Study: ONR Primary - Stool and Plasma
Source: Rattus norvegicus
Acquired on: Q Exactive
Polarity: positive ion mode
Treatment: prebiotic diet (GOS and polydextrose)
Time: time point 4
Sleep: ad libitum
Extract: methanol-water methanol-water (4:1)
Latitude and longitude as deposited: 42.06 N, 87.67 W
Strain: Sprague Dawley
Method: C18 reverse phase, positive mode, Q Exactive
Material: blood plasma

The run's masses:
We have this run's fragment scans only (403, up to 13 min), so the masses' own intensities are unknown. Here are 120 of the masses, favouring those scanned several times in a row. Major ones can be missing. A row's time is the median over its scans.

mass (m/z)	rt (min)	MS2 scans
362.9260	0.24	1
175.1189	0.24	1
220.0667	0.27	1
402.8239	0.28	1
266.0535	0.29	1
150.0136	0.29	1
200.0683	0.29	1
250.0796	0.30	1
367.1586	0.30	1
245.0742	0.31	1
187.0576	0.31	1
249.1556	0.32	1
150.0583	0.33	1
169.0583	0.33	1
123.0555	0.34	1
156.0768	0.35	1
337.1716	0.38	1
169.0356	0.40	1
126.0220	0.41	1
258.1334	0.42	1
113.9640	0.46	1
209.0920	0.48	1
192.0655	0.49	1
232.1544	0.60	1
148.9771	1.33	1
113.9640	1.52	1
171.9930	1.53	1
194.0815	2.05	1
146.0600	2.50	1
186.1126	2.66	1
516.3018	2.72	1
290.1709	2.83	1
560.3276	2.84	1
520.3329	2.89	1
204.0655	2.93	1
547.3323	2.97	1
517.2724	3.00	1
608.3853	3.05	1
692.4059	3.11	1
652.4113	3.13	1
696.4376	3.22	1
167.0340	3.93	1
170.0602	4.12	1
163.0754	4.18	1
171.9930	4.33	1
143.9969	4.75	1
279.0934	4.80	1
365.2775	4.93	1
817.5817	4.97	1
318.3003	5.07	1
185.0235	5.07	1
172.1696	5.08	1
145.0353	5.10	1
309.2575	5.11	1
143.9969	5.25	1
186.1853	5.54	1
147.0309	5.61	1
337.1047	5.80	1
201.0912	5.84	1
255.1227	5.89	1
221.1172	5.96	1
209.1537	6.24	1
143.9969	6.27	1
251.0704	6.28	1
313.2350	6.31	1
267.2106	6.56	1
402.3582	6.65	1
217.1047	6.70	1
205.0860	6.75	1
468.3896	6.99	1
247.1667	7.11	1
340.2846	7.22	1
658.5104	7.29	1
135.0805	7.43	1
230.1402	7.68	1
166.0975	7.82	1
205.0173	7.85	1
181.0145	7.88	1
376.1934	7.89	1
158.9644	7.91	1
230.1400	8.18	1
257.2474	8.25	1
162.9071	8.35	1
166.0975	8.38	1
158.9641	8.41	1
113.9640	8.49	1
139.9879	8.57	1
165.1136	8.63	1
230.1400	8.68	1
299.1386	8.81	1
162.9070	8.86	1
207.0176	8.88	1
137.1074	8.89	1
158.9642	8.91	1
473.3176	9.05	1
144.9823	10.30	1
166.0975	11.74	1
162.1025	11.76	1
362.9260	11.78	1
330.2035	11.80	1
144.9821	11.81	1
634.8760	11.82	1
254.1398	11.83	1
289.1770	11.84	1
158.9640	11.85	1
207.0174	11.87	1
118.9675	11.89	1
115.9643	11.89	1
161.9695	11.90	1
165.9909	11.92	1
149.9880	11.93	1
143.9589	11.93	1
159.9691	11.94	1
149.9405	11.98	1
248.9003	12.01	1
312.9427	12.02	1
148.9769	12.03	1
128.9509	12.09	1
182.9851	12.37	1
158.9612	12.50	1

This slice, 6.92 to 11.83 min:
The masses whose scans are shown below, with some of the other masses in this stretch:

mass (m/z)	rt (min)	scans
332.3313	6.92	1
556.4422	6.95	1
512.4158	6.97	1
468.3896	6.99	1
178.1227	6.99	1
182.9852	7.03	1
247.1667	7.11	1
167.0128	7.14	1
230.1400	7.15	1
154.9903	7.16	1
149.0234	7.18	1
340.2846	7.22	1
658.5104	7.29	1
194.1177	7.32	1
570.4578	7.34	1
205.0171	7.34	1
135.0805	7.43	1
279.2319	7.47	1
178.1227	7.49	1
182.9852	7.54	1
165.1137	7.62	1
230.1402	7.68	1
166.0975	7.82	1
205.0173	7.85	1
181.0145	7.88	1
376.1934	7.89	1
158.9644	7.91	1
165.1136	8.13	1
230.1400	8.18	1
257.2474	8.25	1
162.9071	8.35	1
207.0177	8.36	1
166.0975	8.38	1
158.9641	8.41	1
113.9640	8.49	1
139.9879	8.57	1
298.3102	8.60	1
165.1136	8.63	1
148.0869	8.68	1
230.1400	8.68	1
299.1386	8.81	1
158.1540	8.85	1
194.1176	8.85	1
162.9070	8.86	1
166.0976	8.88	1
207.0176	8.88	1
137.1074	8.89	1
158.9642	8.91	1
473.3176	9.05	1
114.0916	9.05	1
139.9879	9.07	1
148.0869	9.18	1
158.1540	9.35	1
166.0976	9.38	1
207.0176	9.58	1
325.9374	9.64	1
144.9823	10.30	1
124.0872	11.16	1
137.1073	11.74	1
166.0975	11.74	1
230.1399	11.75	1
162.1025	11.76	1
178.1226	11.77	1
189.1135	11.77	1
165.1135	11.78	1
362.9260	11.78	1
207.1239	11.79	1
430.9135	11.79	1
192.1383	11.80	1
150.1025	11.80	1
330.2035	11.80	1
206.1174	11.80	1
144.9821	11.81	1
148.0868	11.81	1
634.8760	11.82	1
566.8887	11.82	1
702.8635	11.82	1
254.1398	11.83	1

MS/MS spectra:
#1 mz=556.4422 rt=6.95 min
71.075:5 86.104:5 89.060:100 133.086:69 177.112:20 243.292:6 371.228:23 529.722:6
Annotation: Likely Octaethylene glycol monododecyl ether, CCCCCCCCCCCCOCCOCCOCCOCCOCCOCCOCCOCCO or a close isomer (C28H58O9, [M+NH4]+). (p = 0.75). Likely class: Organooxygen compounds.
Fragment ions:
89.060 C4H9O2+
133.086 C6H13O3+
177.112 C8H17O4+
371.228 C16H35O9+ (loss of C12H27N)

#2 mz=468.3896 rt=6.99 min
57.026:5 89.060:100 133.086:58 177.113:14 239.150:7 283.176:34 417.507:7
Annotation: C24H54NO7+; most likely C24H50O7 as [M+NH4]+. No structure assigned. (p = 0.89). Likely class: Organooxygen compounds.
Fragment ions:
239.150 C10H23O6+
283.176 C12H27O7+ (loss of C12H27N)
Ranked candidates for C24H50O7 [M+NH4]+:
Hexaethylene glycol monododecyl ether, CCCCCCCCCCCCOCCOCCOCCOCCOCCOCCO, p=15%
CCCCCCCCCCC(C)OCCOCCOCCOCCOCCOCCO (in silico), p=5%
CCCCCCCC(CCCC)OCCOCCOCCOCCOCCOCCO, p=4%
other, p=76%

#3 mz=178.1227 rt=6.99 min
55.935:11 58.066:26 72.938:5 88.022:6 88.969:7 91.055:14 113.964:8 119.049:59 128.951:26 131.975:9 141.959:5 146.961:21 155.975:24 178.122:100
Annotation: Ion formula C11H16NO+; adduct and structure open.

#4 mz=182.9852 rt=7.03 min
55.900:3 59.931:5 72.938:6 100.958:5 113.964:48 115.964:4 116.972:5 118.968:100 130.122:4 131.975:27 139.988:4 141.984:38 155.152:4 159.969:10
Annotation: Likely inorganic or metal-containing ion. (p = 0.80)

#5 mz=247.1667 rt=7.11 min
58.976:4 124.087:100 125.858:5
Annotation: Ion formula C12H19N6+; adduct and structure open. This scan alone may not settle the call. (p = 0.96).
Fragment ions:
124.087 C6H10N3+ (loss of C6H9N3)

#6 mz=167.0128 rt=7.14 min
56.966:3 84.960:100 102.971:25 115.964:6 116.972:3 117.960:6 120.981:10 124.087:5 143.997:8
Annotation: Likely inorganic or metal-containing ion. (p = 0.80)

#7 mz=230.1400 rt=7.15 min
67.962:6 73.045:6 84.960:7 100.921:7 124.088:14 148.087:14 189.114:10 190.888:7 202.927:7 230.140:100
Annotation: Ion formula C12H16N5+; adduct and structure open. This scan alone may not settle the call.

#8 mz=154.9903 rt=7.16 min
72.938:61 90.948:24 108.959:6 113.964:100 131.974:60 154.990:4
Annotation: Likely inorganic or metal-containing ion. (p = 0.80)

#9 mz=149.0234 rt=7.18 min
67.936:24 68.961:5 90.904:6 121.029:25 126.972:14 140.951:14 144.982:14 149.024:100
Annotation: Ion formula C8H5O3+; adduct and structure open. This scan alone may not settle the call.

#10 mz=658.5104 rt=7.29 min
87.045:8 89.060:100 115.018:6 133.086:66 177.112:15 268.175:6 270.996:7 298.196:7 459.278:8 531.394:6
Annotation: C33H72NO11+; most likely C33H68O11 as [M+NH4]+. No structure assigned. (p = 0.78). Likely class: Organooxygen compounds.
Fragment ions:
87.045 C4H7O2+
89.060 C4H9O2+
133.086 C6H13O3+
177.112 C8H17O4+
268.175 C11H26NO6+
Ranked candidates for C33H68O11 [M+NH4]+:
C13-Alcohol-10-ethoxylate, CCCCCCCCCCCCCOCCOCCOCCOCCOCCOCCOCCOCCOCCOCCO, p=23%
CCCCCCCCCCCC(C)OCCOCCOCCOCCOCCOCCOCCOCCOCCOCCO, p=20%
CC(C)CCCCCCCCCCOCCOCCOCCOCCOCCOCCOCCOCCOCCOCCO, p=5%
other, p=52%

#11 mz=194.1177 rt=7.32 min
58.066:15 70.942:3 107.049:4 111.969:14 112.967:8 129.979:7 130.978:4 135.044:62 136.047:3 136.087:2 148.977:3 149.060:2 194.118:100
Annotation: [M]+ of C11H16NO2; best candidate, uncertain: (4-carboxyphenyl)methyl-trimethylazanium, C[N+](C)(C)Cc1ccc(C(=O)O)cc1. (p = 0.52).
Fragment ions:
58.066 C3H8N+ (loss of C8H8O2)
107.049 C7H7O+ (loss of C4H9NO)
135.044 C8H7O2+ (loss of C3H9N)
194.118 C11H16NO2+ (precursor)
Ranked candidates for C11H16NO2 [M]+:
(4-carboxyphenyl)methyl-trimethylazanium, C[N+](C)(C)Cc1ccc(C(=O)O)cc1, p=52%
other, p=48%

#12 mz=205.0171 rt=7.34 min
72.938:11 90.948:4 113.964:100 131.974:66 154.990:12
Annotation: Likely inorganic or metal-containing ion. (p = 0.80)

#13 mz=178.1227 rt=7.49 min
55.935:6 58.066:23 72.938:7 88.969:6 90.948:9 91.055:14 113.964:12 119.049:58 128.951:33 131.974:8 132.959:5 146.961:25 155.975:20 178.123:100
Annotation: Ion formula C11H16NO+; adduct and structure open.

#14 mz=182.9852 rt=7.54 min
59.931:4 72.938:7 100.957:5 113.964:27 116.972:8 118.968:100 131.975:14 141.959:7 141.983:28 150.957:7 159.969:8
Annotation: Likely inorganic or metal-containing ion. (p = 0.80)

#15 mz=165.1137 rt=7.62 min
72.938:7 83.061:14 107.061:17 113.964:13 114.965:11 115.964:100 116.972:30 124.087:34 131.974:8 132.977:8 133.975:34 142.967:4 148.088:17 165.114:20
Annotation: Ion formula probably C8H13N4+. Some main peaks are unassigned, so the spectrum may be mixed.

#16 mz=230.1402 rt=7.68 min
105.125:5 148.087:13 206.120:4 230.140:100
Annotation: C12H16N5+; most likely C12H15N5 as [M+H]+. No structure assigned. This scan alone may not settle the call. (p = 0.85).
Fragment ions:
148.087 C8H10N3+ (loss of C4H6N2)
230.140 C12H16N5+ (precursor)

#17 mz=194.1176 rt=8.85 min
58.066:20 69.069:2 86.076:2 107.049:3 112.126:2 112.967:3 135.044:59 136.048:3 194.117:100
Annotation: [M]+ of C11H16NO2; best candidate, uncertain: (4-carboxyphenyl)methyl-trimethylazanium, C[N+](C)(C)Cc1ccc(C(=O)O)cc1. (p = 0.57).
Fragment ions:
58.066 C3H8N+ (loss of C8H8O2)
107.049 C7H7O+ (loss of C4H9NO)
135.044 C8H7O2+ (loss of C3H9N)
194.117 C11H16NO2+ (precursor)
Ranked candidates for C11H16NO2 [M]+:
(4-carboxyphenyl)methyl-trimethylazanium, C[N+](C)(C)Cc1ccc(C(=O)O)cc1, p=57%
(3-carboxyphenyl)methyl-trimethylazanium, C[N+](C)(C)Cc1cccc(C(=O)O)c1, p=6%
other, p=37%

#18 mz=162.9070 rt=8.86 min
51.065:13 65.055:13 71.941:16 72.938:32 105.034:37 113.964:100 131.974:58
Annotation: Likely inorganic or metal-containing ion. (p = 0.80)

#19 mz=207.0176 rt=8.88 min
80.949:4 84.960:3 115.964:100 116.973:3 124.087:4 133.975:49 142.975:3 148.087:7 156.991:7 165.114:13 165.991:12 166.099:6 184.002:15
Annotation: Unknown.

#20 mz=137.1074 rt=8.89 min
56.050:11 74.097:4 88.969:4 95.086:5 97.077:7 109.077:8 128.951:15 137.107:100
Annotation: C8H13N2+; most likely C8H12N2 as [M+H]+. No structure assigned. (p = 0.97).
Fragment ions:
56.050 C3H6N+ (loss of C5H7N)
95.086 C7H11+ (loss of CH2N2)
97.077 C5H9N2+ (loss of C3H4)
109.077 C6H9N2+ (loss of C2H4)
137.107 C8H13N2+ (precursor)
Ranked candidates for C8H12N2 [M+H]+:
2-ethyl-3,5-dimethylpyrazine, CCc1ncc(C)nc1C, p=29%
5-ethenyl-4-[(Z)-prop-1-enyl]-4,5-dihydro-1H-imidazole, C=CC1NC=NC1C=CC, p=4%
2,3-bis(ethenyl)-5-methyl-1,2-dihydroimidazole, C=CC1NC(C)=CN1C=C, p=4%
other, p=63%

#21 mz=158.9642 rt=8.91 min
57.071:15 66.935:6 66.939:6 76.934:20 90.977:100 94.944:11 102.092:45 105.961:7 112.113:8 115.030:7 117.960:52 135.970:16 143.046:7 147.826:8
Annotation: Likely salt cluster ion. This scan alone may not settle the call. (p = 0.78)

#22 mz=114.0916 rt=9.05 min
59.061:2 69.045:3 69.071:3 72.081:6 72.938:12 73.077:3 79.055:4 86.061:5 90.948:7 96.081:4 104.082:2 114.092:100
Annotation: Ion formula C6H12NO+; adduct and structure open.

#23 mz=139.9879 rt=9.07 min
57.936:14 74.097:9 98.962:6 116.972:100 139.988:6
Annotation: Likely inorganic or metal-containing ion. This scan alone may not settle the call. (p = 0.78)

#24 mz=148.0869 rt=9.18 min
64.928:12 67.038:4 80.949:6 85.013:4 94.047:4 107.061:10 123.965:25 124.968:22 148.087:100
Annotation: Ion formula probably C8H10N3+.

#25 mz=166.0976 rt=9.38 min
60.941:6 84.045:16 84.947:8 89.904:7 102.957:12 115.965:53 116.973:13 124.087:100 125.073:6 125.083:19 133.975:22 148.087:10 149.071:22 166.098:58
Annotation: C8H12N3O+; most likely C8H11N3O as [M+H]+. No structure assigned. This scan alone may not settle the call. (p = 0.88).
Fragment ions:
84.045 C4H6NO+ (loss of C4H6N2)
124.087 C6H10N3+ (loss of C2H2O)
148.087 C8H10N3+ (loss of H2O)
149.071 C8H9N2O+ (loss of NH3)
166.098 C8H12N3O+ (precursor)

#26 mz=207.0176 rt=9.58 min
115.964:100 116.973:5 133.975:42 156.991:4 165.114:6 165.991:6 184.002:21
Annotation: Likely inorganic or metal-containing ion. This scan alone may not settle the call. (p = 0.78)

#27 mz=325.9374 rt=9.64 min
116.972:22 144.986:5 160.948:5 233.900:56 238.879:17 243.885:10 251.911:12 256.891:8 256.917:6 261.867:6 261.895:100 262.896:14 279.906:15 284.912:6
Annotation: Likely inorganic or metal-containing ion. (p = 0.80)

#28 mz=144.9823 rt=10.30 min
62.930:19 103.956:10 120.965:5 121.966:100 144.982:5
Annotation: Likely inorganic or metal-containing ion. (p = 0.80)

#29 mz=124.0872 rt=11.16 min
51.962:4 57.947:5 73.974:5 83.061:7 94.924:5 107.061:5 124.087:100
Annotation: Ion formula probably C6H10N3+.

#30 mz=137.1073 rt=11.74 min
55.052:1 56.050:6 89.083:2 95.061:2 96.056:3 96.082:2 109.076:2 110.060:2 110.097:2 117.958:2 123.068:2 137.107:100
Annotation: C8H13N2+; most likely C8H12N2 as [M+H]+. No structure assigned. This scan alone may not settle the call. (p = 0.92).
Fragment ions:
56.050 C3H6N+ (loss of C5H7N)
95.061 C5H7N2+ (loss of C3H6)
96.082 C6H10N+ (loss of C2H3N)
109.076 C6H9N2+ (loss of C2H4)
110.097 C7H12N+ (loss of HCN)
137.107 C8H13N2+ (precursor)
Ranked candidates for C8H12N2 [M+H]+:
2-ethyl-3,5-dimethylpyrazine, CCc1ncc(C)nc1C, p=38%
2-Isopropyl-5-methylpyrazine, Cc1cnc(C(C)C)cn1, p=14%
3-Ethyl-2,5-dimethylpyrazine, CCc1nc(C)cnc1C, p=9%
other, p=39%

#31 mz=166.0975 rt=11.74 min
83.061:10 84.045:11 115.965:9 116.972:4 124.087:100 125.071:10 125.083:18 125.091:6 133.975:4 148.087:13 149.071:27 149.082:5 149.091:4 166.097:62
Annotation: C8H12N3O+; most likely C8H11N3O as [M+H]+. No structure assigned. (p = 0.86).
Fragment ions:
83.061 C4H7N2+ (loss of C4H5NO)
84.045 C4H6NO+ (loss of C4H6N2)
124.087 C6H10N3+ (loss of C2H2O)
125.071 C6H9N2O+ (loss of C2H3N)
148.087 C8H10N3+ (loss of H2O)
149.071 C8H9N2O+ (loss of NH3)
166.097 C8H12N3O+ (precursor)
Ranked candidates for C8H11N3O [M+H]+:
N-(2,5-dimethylpyrimidin-4-yl)acetamide, CC(=O)Nc1nc(C)ncc1C (in silico), p=9%
CC(=O)Nc1cnc(C)nc1C (in silico), p=4%
CC(=O)Nc1nc(C)cnc1C (in silico), p=4%
other, p=83%

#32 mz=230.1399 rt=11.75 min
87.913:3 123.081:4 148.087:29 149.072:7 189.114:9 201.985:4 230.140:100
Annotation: Ion formula probably C12H16N5+. (p = 0.66).
Fragment ions:
148.087 C8H10N3+ (loss of C4H6N2)
189.114 C10H13N4+ (loss of C2H3N)
230.140 C12H16N5+ (precursor)

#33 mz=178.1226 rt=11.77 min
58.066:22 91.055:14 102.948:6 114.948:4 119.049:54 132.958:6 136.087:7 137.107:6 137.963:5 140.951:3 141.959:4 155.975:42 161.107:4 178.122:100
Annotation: C11H16NO+; most likely C11H16NO as [M]+. No structure assigned. (p = 0.87).
Fragment ions:
58.066 C3H8N+ (loss of C8H8O)
91.055 C7H7+ (loss of C4H9NO)
119.049 C8H7O+ (loss of C3H9N)
178.122 C11H16NO+ (precursor)
Ranked candidates for C11H16NO [M]+:
trimethyl(phenacyl)azanium, C[N+](C)(C)CC(=O)c1ccccc1, p=15%
(2-formylphenyl)methyl-trimethylazanium, C[N+](C)(C)Cc1ccccc1C=O, p=13%
(4-formylphenyl)methyl-trimethylazanium, C[N+](C)(C)Cc1ccc(C=O)cc1, p=4%
other, p=68%

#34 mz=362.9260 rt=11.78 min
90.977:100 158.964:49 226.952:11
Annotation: Likely salt cluster ion. (p = 0.94)

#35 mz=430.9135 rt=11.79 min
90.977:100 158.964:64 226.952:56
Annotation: Likely salt cluster ion. (p = 0.84)

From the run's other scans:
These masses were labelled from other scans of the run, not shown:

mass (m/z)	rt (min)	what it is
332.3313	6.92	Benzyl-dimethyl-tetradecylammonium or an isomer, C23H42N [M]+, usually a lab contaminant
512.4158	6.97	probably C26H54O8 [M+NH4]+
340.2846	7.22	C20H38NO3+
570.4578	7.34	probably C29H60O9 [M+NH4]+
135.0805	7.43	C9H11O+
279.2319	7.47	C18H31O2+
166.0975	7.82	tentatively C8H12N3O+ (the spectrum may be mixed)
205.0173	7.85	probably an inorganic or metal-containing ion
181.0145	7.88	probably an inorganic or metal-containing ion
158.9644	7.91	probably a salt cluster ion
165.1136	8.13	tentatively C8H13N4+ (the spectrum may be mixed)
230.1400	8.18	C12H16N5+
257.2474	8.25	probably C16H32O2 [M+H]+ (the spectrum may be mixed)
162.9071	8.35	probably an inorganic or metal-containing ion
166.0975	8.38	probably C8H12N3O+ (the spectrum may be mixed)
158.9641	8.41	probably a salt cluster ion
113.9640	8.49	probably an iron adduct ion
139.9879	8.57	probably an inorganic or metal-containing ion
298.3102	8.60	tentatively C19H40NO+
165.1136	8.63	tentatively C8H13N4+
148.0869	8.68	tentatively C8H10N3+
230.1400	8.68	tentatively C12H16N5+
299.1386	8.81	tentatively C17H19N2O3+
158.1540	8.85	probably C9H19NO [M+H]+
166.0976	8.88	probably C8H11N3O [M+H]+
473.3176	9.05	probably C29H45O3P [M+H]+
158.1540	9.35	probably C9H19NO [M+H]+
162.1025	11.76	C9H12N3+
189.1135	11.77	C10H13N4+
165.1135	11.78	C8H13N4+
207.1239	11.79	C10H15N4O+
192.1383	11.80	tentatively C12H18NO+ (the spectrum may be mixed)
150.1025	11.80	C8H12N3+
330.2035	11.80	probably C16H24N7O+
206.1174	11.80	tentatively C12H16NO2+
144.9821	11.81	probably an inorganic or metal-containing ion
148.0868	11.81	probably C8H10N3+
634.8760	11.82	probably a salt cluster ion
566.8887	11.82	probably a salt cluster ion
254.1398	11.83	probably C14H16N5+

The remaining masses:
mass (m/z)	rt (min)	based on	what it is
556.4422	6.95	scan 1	likely Octaethylene glycol monododecyl ether or an isomer, C28H58O9 [M+NH4]+, usually a lab contaminant
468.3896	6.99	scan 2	probably C24H50O7 [M+NH4]+
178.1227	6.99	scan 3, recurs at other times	probably C11H16NO+ (perhaps background, or a peak's tail)
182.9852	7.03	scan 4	probably an inorganic or metal-containing ion
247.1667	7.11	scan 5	probably C12H19N6+
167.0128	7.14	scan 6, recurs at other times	probably an inorganic or metal-containing ion (perhaps background, or a peak's tail)
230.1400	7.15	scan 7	probably C12H16N5+
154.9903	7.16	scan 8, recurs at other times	probably an inorganic or metal-containing ion (perhaps background, or a peak's tail)
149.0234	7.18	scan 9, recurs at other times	probably C8H5O3+ (perhaps background, or a peak's tail)
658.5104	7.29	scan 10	probably C33H68O11 [M+NH4]+
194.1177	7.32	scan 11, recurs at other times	tentatively (4-carboxyphenyl)methyl-trimethylazanium, C11H16NO2 [M]+, usually a lab contaminant (perhaps background, or a peak's tail)
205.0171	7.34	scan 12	probably an inorganic or metal-containing ion
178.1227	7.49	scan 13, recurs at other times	probably C11H16NO+ (perhaps background, or a peak's tail)
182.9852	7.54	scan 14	probably an inorganic or metal-containing ion
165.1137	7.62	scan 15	tentatively C8H13N4+ (the spectrum may be mixed)
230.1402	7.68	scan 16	probably C12H15N5 [M+H]+
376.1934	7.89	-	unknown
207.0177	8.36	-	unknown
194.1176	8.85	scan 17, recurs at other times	tentatively (4-carboxyphenyl)methyl-trimethylazanium, C11H16NO2 [M]+, usually a lab contaminant (perhaps background, or a peak's tail)
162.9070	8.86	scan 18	probably an inorganic or metal-containing ion
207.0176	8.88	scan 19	unknown
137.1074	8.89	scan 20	probably C8H12N2 [M+H]+
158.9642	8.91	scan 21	probably a salt cluster ion
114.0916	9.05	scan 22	probably C6H12NO+
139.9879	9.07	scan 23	probably an inorganic or metal-containing ion
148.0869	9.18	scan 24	tentatively C8H10N3+
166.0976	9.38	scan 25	probably C8H11N3O [M+H]+
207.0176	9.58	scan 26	probably an inorganic or metal-containing ion
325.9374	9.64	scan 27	probably an inorganic or metal-containing ion
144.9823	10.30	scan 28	probably an inorganic or metal-containing ion
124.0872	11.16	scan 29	tentatively C6H10N3+
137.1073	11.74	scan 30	probably C8H12N2 [M+H]+
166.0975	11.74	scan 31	probably C8H11N3O [M+H]+
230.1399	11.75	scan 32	tentatively C12H16N5+
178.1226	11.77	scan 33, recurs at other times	probably C11H16NO [M]+ (perhaps background, or a peak's tail)
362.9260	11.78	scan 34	probably a salt cluster ion
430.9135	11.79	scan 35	probably a salt cluster ion
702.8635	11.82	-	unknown